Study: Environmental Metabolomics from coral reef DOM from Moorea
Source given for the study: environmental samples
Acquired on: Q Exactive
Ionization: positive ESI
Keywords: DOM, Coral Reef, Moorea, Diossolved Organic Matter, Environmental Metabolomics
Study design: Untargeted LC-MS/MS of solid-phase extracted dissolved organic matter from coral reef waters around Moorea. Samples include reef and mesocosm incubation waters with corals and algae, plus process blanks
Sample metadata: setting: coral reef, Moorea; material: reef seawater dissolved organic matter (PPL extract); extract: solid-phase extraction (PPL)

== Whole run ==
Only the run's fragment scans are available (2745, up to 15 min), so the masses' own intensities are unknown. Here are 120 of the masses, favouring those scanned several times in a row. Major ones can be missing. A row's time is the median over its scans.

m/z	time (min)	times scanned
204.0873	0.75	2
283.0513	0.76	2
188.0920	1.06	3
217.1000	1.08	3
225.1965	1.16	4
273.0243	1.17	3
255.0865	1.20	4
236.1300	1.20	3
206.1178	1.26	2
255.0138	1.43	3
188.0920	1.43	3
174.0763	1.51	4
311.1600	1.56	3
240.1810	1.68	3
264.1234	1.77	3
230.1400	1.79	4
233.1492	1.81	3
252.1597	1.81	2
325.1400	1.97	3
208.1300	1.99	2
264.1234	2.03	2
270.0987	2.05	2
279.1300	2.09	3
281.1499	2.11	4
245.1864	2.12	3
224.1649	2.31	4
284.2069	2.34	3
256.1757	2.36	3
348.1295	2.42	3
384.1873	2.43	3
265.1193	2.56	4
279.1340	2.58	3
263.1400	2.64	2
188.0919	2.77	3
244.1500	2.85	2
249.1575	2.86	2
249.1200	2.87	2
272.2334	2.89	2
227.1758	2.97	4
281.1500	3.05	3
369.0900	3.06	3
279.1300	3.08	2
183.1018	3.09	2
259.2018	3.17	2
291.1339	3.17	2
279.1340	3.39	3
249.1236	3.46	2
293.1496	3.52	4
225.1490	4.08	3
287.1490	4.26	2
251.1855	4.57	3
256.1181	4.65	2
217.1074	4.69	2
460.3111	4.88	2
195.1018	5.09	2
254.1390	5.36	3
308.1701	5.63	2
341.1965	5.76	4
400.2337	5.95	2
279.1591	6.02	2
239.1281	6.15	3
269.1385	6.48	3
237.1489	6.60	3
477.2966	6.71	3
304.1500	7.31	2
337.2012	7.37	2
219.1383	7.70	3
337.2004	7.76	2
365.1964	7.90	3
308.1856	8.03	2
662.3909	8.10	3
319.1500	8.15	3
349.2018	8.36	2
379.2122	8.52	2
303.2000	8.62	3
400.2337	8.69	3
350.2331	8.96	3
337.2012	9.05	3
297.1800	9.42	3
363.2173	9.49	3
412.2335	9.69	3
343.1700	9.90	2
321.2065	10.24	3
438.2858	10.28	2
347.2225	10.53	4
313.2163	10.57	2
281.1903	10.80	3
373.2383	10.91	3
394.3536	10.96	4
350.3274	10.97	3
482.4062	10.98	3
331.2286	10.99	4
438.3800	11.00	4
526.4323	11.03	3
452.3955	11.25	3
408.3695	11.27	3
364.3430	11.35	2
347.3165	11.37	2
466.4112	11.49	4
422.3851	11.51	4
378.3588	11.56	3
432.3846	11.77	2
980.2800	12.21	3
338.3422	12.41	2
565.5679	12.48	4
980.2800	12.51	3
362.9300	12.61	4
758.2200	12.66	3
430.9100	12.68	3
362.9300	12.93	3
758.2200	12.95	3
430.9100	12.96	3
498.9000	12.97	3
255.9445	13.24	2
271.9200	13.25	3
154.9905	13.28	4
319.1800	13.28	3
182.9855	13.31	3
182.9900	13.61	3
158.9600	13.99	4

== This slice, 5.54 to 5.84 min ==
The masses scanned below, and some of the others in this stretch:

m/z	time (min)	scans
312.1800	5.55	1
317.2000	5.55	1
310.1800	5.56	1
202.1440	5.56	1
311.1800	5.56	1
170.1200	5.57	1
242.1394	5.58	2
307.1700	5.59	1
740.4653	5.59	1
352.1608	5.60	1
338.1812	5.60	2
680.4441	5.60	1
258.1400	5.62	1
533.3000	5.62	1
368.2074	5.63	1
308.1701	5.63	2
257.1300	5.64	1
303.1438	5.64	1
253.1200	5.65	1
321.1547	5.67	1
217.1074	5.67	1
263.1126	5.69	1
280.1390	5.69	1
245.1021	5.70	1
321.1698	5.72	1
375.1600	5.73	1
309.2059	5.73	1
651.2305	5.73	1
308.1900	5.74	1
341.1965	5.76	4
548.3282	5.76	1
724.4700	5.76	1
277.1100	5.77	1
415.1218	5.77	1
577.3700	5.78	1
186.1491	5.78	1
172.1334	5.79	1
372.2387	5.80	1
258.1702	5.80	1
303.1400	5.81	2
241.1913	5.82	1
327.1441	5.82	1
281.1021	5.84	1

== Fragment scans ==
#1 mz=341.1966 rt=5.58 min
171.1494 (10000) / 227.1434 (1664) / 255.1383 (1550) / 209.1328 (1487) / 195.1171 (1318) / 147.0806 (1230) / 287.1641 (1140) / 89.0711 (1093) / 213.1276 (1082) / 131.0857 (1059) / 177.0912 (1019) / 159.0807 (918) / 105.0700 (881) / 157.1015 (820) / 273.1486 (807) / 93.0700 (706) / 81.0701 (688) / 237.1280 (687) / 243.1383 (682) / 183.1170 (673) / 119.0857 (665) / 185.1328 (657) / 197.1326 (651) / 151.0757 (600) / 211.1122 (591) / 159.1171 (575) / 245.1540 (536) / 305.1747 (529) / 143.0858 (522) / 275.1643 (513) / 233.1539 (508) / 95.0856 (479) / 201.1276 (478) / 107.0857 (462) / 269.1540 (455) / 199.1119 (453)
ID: Ion C18H29O6+, likely [M+H]+ of C18H28O6; structure open. This scan alone may not settle the call.
Peaks: 305.1747 C18H25O4+ loss of 2 H2O; 287.1641 C18H23O3+ loss of 3 H2O; 275.1643 C17H23O3+; 273.1486 C17H21O3+; 269.1540 C18H21O2+; 255.1383 C17H19O2+; 245.1540 C16H21O2+; 243.1383 C16H19O2+; 237.1280 C17H17O+; 233.1539 C15H21O2+; 227.1434 C16H19O+; 213.1276 C15H17O+; 211.1122 C15H15O+; 209.1328 C16H17+; 197.1326 C15H17+; 195.1171 C15H15+; 185.1328 C14H17+; 183.1170 C14H15+; 177.0912 C11H13O2+; 159.1171 C12H15+; 159.0807 C11H11O+; 157.1015 C12H13+; 151.0757 C9H11O2+; 147.0806 C10H11O+; 143.0858 C11H11+; 119.0857 C9H11+; 107.0857 C8H11+; 105.0700 C8H9+; 95.0856 C7H11+; 93.0700 C7H9+; 81.0701 C6H9+

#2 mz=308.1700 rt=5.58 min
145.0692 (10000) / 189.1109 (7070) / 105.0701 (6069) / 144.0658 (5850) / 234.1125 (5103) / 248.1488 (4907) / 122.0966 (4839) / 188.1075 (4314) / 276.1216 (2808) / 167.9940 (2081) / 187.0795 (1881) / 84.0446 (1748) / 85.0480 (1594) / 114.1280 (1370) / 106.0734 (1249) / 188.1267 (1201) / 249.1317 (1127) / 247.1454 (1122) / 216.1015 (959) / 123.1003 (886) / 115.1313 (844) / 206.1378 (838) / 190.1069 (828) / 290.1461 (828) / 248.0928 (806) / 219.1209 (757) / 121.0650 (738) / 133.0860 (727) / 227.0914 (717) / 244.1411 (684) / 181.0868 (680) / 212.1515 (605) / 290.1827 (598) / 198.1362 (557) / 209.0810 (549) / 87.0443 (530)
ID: Precursor loses C2H4O2 to 248.1488. By mass alone: 144.0658 C6H10NO3+, 133.0860 C6H13O3+, 122.0966 C8H12N+, 121.0650 C8H9O+, 114.1280 C7H16N+, 105.0701 C8H9+, 87.0443 C4H7O2+, 84.0446 C4H6NO+. Often a marker: 84.0446 (glutamate or glutamine fragment); isomers are possible. Formula: undetermined. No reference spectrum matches.

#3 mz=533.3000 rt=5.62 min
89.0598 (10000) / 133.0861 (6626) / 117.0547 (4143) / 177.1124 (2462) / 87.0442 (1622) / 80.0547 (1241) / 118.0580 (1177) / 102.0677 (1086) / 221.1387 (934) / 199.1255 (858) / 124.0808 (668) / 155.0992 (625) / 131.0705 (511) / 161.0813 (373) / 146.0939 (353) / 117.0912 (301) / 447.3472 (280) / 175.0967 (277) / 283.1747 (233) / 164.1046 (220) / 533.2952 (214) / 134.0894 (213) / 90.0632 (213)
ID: Tentatively COC(=O)COCCOCCOCCOCCOCCOCCOCCOCCOCC(=O)OC or a related isomer (C22H42O13, [M+NH4]+). What was isolated is the M+1 isotope of that ion.

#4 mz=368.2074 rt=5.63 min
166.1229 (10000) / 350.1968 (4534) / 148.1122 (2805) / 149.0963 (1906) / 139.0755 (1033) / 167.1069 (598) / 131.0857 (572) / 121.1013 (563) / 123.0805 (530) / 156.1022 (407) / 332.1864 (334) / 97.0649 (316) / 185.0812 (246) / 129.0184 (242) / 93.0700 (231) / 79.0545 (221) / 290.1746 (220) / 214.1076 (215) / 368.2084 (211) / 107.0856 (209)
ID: Ion C19H30NO6+, likely [M+H]+ of C19H29NO6; structure open.
Peaks: 368.2084 C19H30NO6+ precursor; 350.1968 C19H28NO5+ loss of H2O; 167.1069 C10H15O2+; 166.1229 C10H16NO+; 156.1022 C8H14NO2+; 149.0963 C10H13O+; 148.1122 C10H14N+; 139.0755 C8H11O2+; 123.0805 C8H11O+; 121.1013 C9H13+

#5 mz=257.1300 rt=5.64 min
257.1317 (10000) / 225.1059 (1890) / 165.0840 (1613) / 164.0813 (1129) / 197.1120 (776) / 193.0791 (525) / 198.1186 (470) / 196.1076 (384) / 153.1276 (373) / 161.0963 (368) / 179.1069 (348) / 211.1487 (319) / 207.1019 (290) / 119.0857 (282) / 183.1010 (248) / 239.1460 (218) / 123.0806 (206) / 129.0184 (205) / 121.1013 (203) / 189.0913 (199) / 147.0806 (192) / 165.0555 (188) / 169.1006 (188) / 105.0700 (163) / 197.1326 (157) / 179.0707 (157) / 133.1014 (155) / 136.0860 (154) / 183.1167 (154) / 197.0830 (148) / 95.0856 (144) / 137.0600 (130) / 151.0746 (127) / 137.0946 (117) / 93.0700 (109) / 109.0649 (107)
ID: By mass alone: 153.1276 C10H17O+, 137.0600 C8H9O2+, 133.1014 C10H13+, 123.0806 C8H11O+, 121.1013 C9H13+, 119.0857 C9H11+, 109.0649 C7H9O+, 105.0700 C8H9+, 95.0856 C7H11+, 93.0700 C7H9+. Formula: undetermined. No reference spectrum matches.

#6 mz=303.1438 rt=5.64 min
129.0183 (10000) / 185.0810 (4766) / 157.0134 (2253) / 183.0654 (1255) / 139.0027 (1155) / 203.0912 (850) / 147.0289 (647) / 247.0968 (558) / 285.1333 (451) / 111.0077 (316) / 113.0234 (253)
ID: The ion is C14H23O7+.
Peaks: 285.1333 C14H21O6+ loss of H2O; 203.0912 C9H15O5+; 185.0810 C9H13O4+; 183.0654 C9H11O4+; 157.0134 C6H5O5+; 147.0289 C5H7O5+; 129.0183 C5H5O4+

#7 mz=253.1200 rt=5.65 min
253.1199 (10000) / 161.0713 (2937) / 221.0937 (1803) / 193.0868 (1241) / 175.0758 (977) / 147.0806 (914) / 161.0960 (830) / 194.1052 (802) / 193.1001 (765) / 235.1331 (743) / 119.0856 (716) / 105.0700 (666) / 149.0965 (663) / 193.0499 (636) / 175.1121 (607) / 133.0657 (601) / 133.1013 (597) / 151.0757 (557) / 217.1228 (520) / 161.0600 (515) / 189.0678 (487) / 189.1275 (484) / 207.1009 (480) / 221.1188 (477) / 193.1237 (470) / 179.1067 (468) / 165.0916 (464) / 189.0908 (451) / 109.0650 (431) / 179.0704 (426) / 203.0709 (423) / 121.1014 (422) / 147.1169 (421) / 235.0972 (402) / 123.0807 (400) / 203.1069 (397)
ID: Precursor loses CH4O to 221.0937. By mass alone: 165.0916 C10H13O2+, 161.0960 C11H13O+, 151.0757 C9H11O2+, 149.0965 C10H13O+, 147.1169 C11H15+, 133.1013 C10H13+, 123.0807 C8H11O+, 121.1014 C9H13+, 119.0856 C9H11+, 109.0650 C7H9O+, 105.0700 C8H9+. Formula: undetermined. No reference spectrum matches.

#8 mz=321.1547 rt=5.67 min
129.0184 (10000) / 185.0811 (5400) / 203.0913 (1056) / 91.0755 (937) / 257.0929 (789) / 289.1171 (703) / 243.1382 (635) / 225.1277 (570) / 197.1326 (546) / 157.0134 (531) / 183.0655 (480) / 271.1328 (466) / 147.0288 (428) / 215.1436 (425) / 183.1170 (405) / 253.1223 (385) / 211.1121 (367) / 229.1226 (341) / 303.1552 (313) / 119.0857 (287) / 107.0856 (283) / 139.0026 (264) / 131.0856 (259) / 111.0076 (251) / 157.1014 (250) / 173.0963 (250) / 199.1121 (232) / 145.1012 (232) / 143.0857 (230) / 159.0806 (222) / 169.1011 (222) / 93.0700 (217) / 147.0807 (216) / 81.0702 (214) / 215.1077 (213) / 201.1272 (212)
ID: Ion C14H25O8+, likely [M+H]+ of C14H24O8; structure open. Class: Carboxylic acids and derivatives.
Peaks: 203.0913 C9H15O5+; 185.0811 C9H13O4+; 157.0134 C6H5O5+; 147.0288 C5H7O5+; 129.0184 C5H5O4+; 91.0755 C4H11O2+

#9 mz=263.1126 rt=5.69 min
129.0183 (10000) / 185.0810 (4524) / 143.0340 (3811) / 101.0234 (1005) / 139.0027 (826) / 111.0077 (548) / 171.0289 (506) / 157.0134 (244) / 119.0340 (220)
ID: Ion C11H19O7+, likely [M+H]+ of C11H18O7; structure open.
Peaks: 185.0810 C9H13O4+ loss of C2H6O3; 143.0340 C6H7O4+; 129.0183 C5H5O4+; 111.0077 C5H3O3+; 101.0234 C4H5O3+
Ranked candidates for C11H18O7 [M+H]+: CCCCOC(=O)CC(O)(CC(=O)OC)C(=O)O (in silico) 0.05; CCCCOC(=O)CC(O)(CC(=O)O)C(=O)OC (in silico) 0.04; CCCOC(=O)CC(O)(CC(=O)OC)C(=O)OC 0.03; not listed 0.88

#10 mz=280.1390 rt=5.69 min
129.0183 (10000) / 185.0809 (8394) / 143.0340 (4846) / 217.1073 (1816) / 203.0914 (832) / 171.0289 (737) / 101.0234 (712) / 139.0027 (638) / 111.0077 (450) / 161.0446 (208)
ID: Comes out with scan 9, and the two masses fit one molecule, C11H18O7, as [M+H]+ there and [M+NH4]+ here. The ion is then C11H22NO7+.
Peaks: 217.1073 C10H17O5+ loss of CH5NO2; 203.0914 C9H15O5+ loss of C2H7NO2; 185.0809 C9H13O4+; 143.0340 C6H7O4+; 129.0183 C5H5O4+; 111.0077 C5H3O3+; 101.0234 C4H5O3+
Ranked candidates for C11H18O7 [M+NH4]+: CCCCOC(=O)CC(O)(CC(=O)OC)C(=O)O (in silico) 0.07; CCCCOC(=O)CC(O)(CC(=O)O)C(=O)OC (in silico) 0.06; not listed 0.87

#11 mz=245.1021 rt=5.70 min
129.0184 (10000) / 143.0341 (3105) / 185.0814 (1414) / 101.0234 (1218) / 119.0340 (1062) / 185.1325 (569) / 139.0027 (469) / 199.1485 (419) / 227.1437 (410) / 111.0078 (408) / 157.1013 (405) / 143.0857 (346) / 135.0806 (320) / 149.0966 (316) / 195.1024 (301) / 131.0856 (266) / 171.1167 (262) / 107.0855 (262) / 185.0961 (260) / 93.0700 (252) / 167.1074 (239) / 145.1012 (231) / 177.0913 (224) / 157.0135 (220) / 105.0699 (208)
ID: The ion is C11H17O6+.
Peaks: 185.0814 C9H13O4+ loss of C2H4O2; 143.0341 C6H7O4+; 129.0184 C5H5O4+; 119.0340 C4H7O4+; 111.0078 C5H3O3+; 101.0234 C4H5O3+

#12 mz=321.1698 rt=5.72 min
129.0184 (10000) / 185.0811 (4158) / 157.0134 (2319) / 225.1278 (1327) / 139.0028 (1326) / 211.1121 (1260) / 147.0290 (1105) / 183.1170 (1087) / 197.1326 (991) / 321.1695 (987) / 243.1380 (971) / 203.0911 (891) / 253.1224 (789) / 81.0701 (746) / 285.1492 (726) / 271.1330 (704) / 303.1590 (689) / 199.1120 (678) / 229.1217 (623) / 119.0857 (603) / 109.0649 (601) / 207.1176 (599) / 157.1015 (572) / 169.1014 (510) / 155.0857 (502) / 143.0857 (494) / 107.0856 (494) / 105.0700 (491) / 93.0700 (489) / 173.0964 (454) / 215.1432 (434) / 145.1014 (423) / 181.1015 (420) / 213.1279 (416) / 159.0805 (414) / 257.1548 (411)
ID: The ion is C18H25O5+.
Peaks: 321.1695 C18H25O5+ precursor; 303.1590 C18H23O4+ loss of H2O; 285.1492 C18H21O3+ loss of 2 H2O; 271.1330 C17H19O3+; 257.1548 C17H21O2+ loss of CH2O2 + H2O; 253.1224 C17H17O2+; 243.1380 C16H19O2+ loss of C2H6O3; 229.1217 C15H17O2+ loss of C3H8O3; 225.1278 C16H17O+; 215.1432 C15H19O+; 213.1279 C15H17O+; 211.1121 C15H15O+; 207.1176 C16H15+; 203.0911 C9H15O5+; 199.1120 C14H15O+; 197.1326 C15H17+; 185.0811 C9H13O4+; 183.1170 C14H15+; 173.0964 C12H13O+; 169.1014 C13H13+; 159.0805 C11H11O+; 157.1015 C12H13+; 157.0134 C6H5O5+; 155.0857 C12H11+; 147.0290 C5H7O5+; 143.0857 C11H11+; 129.0184 C5H5O4+; 119.0857 C9H11+; 109.0649 C7H9O+; 107.0856 C8H11+; 105.0700 C8H9+; 93.0700 C7H9+; 81.0701 C6H9+

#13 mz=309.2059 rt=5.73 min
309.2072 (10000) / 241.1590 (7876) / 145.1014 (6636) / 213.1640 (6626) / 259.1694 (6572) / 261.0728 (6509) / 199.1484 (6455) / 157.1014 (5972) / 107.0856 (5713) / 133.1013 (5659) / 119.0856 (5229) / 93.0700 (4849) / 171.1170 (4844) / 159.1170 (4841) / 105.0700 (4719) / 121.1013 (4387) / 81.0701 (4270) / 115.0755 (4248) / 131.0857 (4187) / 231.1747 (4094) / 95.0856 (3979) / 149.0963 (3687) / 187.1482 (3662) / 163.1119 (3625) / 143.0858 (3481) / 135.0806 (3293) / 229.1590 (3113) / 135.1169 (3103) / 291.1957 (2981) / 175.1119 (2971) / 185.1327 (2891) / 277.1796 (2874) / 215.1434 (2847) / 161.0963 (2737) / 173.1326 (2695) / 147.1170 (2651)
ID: The ion is C18H29O4+.
Peaks: 309.2072 C18H29O4+ precursor; 291.1957 C18H27O3+ loss of H2O; 277.1796 C17H25O3+ loss of CH4O; 259.1694 C17H23O2+; 241.1590 C17H21O+; 231.1747 C16H23O+ loss of C2H6O3; 229.1590 C16H21O+; 215.1434 C15H19O+; 213.1640 C16H21+; 199.1484 C15H19+; 187.1482 C14H19+; 175.1119 C12H15O+; 173.1326 C13H17+; 163.1119 C11H15O+; 161.0963 C11H13O+; 159.1170 C12H15+; 157.1014 C12H13+; 149.0963 C10H13O+; 147.1170 C11H15+; 143.0858 C11H11+; 135.1169 C10H15+; 135.0806 C9H11O+; 133.1013 C10H13+; 121.1013 C9H13+; 119.0856 C9H11+; 115.0755 C6H11O2+; 107.0856 C8H11+; 105.0700 C8H9+; 95.0856 C7H11+; 93.0700 C7H9+; 81.0701 C6H9+

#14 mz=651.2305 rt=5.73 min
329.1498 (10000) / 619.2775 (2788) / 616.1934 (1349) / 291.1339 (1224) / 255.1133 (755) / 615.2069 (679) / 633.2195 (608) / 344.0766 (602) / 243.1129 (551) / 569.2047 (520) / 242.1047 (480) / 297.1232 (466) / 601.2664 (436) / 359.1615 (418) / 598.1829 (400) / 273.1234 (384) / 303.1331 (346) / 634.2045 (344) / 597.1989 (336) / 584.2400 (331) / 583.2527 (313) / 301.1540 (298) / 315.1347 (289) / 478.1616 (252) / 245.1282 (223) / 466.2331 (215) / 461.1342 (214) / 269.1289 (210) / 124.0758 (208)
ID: Precursor loses H2O + NH3 to 616.1934. Ranked ion formulas (unconfirmed): C32H35N4O11+, score 0.61. If right, neutral C32H34N4O11, [M+H]+. Assuming C32H35N4O11+: fragment formulas: 633.2195 C32H33N4O10+, 616.1934 C32H30N3O10+, 569.2047 C31H29N4O7+, 359.1615 C19H23N2O5+, 344.0766 C17H14NO7+, 329.1498 C18H21N2O4+, 297.1232 C17H17N2O3+, 291.1339 C15H19N2O4+, 255.1133 C15H15N2O2+, 243.1129 C14H15N2O2+. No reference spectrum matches.

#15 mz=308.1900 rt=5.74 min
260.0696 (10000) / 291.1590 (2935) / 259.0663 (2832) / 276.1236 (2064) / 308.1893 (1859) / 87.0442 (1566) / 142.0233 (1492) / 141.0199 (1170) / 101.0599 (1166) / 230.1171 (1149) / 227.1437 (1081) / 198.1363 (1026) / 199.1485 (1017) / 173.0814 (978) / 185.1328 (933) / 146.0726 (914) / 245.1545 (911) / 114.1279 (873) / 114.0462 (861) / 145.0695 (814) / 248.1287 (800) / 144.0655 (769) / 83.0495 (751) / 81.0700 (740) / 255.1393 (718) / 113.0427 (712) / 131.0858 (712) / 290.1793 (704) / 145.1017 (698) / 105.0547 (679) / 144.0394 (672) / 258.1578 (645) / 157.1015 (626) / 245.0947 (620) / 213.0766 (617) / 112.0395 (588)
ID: By mass alone: 157.1015 C12H13+, 114.1279 C7H16N+, 105.0547 C4H9O3+, 101.0599 C5H9O2+, 87.0442 C4H7O2+, 83.0495 C5H7O+, 81.0700 C6H9+. Formula: undetermined. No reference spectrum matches.

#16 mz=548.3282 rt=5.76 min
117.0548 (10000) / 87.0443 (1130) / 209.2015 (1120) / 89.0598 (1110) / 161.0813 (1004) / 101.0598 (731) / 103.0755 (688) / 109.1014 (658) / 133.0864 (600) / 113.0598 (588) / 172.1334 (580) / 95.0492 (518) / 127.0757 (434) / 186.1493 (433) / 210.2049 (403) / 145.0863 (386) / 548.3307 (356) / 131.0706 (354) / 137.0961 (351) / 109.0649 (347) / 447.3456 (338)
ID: Ion C23H50NO13+, likely [M+NH4]+ of C23H46O13; structure open.
Peaks: 548.3307 C23H50NO13+ precursor; 186.1493 C10H20NO2+; 172.1334 C9H18NO2+; 161.0813 C7H13O4+; 133.0864 C6H13O3+; 127.0757 C7H11O2+; 117.0548 C5H9O3+; 113.0598 C6H9O2+; 109.1014 C8H13+; 103.0755 C5H11O2+; 101.0598 C5H9O2+; 95.0492 C6H7O+; 89.0598 C4H9O2+; 87.0443 C4H7O2+
Ranked candidates for C23H46O13 [M+NH4]+: COC(=O)COCCOCCOCCOCCOCCOCCOCCOCCOCCOCCO 0.41; not listed 0.59

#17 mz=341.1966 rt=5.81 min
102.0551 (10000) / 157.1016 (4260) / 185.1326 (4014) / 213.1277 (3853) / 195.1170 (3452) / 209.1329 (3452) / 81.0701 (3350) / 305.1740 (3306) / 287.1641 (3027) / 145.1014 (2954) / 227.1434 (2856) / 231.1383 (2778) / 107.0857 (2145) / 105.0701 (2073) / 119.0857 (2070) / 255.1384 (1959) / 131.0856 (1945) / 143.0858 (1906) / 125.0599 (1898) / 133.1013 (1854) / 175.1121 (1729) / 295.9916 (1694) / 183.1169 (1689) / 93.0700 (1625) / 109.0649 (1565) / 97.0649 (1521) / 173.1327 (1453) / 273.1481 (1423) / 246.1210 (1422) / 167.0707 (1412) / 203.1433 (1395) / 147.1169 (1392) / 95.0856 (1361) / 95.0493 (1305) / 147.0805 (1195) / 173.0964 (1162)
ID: Ion C18H29O6+, likely [M+H]+ of C18H28O6; structure open.
Peaks: 287.1641 C18H23O3+ loss of 3 H2O; 273.1481 C17H21O3+; 255.1384 C17H19O2+; 231.1383 C15H19O2+; 227.1434 C16H19O+; 213.1277 C15H17O+; 209.1329 C16H17+; 203.1433 C14H19O+; 195.1170 C15H15+; 185.1326 C14H17+; 183.1169 C14H15+; 175.1121 C12H15O+; 173.1327 C13H17+; 173.0964 C12H13O+; 167.0707 C9H11O3+; 157.1016 C12H13+; 147.1169 C11H15+; 147.0805 C10H11O+; 143.0858 C11H11+; 133.1013 C10H13+; 125.0599 C7H9O2+; 119.0857 C9H11+; 109.0649 C7H9O+; 107.0857 C8H11+; 105.0701 C8H9+; 97.0649 C6H9O+; 95.0856 C7H11+; 95.0493 C6H7O+; 93.0700 C7H9+; 81.0701 C6H9+

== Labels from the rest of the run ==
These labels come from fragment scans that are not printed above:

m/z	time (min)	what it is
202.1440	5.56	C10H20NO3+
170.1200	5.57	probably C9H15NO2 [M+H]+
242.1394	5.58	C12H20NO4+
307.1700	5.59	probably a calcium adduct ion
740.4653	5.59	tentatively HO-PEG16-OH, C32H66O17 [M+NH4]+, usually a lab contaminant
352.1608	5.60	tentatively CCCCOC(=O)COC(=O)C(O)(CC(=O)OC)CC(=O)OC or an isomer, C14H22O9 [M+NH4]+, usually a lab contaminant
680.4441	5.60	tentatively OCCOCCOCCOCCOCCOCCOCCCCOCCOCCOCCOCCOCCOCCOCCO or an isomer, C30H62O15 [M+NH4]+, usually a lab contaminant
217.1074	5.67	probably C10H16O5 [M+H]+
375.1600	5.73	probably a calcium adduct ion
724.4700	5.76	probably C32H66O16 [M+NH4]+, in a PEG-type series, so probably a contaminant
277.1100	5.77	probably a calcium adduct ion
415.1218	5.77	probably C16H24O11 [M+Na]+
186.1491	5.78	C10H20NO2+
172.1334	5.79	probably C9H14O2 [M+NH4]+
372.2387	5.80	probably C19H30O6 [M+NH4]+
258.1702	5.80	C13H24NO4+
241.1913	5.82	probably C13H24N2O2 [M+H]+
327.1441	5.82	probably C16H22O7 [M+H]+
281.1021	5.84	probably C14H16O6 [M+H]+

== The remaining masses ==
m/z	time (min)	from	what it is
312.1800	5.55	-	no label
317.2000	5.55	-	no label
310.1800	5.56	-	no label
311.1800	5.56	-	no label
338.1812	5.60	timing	probably [M+NH4]+ of the molecule that gives 321.1547 (C14H24O8)
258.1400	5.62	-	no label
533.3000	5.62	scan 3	perhaps an isotope peak of C22H46NO13+
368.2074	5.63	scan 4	probably C19H29NO6 [M+H]+
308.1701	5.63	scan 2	no label
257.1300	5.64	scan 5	no label
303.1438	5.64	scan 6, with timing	probably [M+H-H2O]+ of the molecule that gives 321.1547 (C14H24O8)
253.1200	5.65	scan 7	no label
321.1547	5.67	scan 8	probably C14H24O8 [M+H]+
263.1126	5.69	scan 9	probably C11H18O7 [M+H]+
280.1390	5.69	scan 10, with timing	probably [M+NH4]+ of the molecule that gives 263.1126 (C11H18O7)
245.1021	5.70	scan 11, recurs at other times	C11H17O6+ (perhaps background, or a peak's tail)
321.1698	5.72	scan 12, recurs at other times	C18H25O5+ (perhaps background, or a peak's tail)
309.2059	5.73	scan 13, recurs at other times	C18H29O4+ (perhaps background, or a peak's tail)
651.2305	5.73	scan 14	no label
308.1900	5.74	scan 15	no label
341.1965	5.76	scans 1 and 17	probably C18H28O6 [M+H]+
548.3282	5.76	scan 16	probably C23H46O13 [M+NH4]+
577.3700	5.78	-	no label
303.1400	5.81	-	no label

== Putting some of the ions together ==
- At 5.67 min, 3 masses probably come from one molecule, C14H24O8: 321.1547 [M+H]+, 338.1812 [M+NH4]+ and 303.1438 [M+H-H2O]+.
- At 5.69 min, 2 masses probably come from one molecule, C11H18O7: 263.1126 [M+H]+ and 280.1390 [M+NH4]+.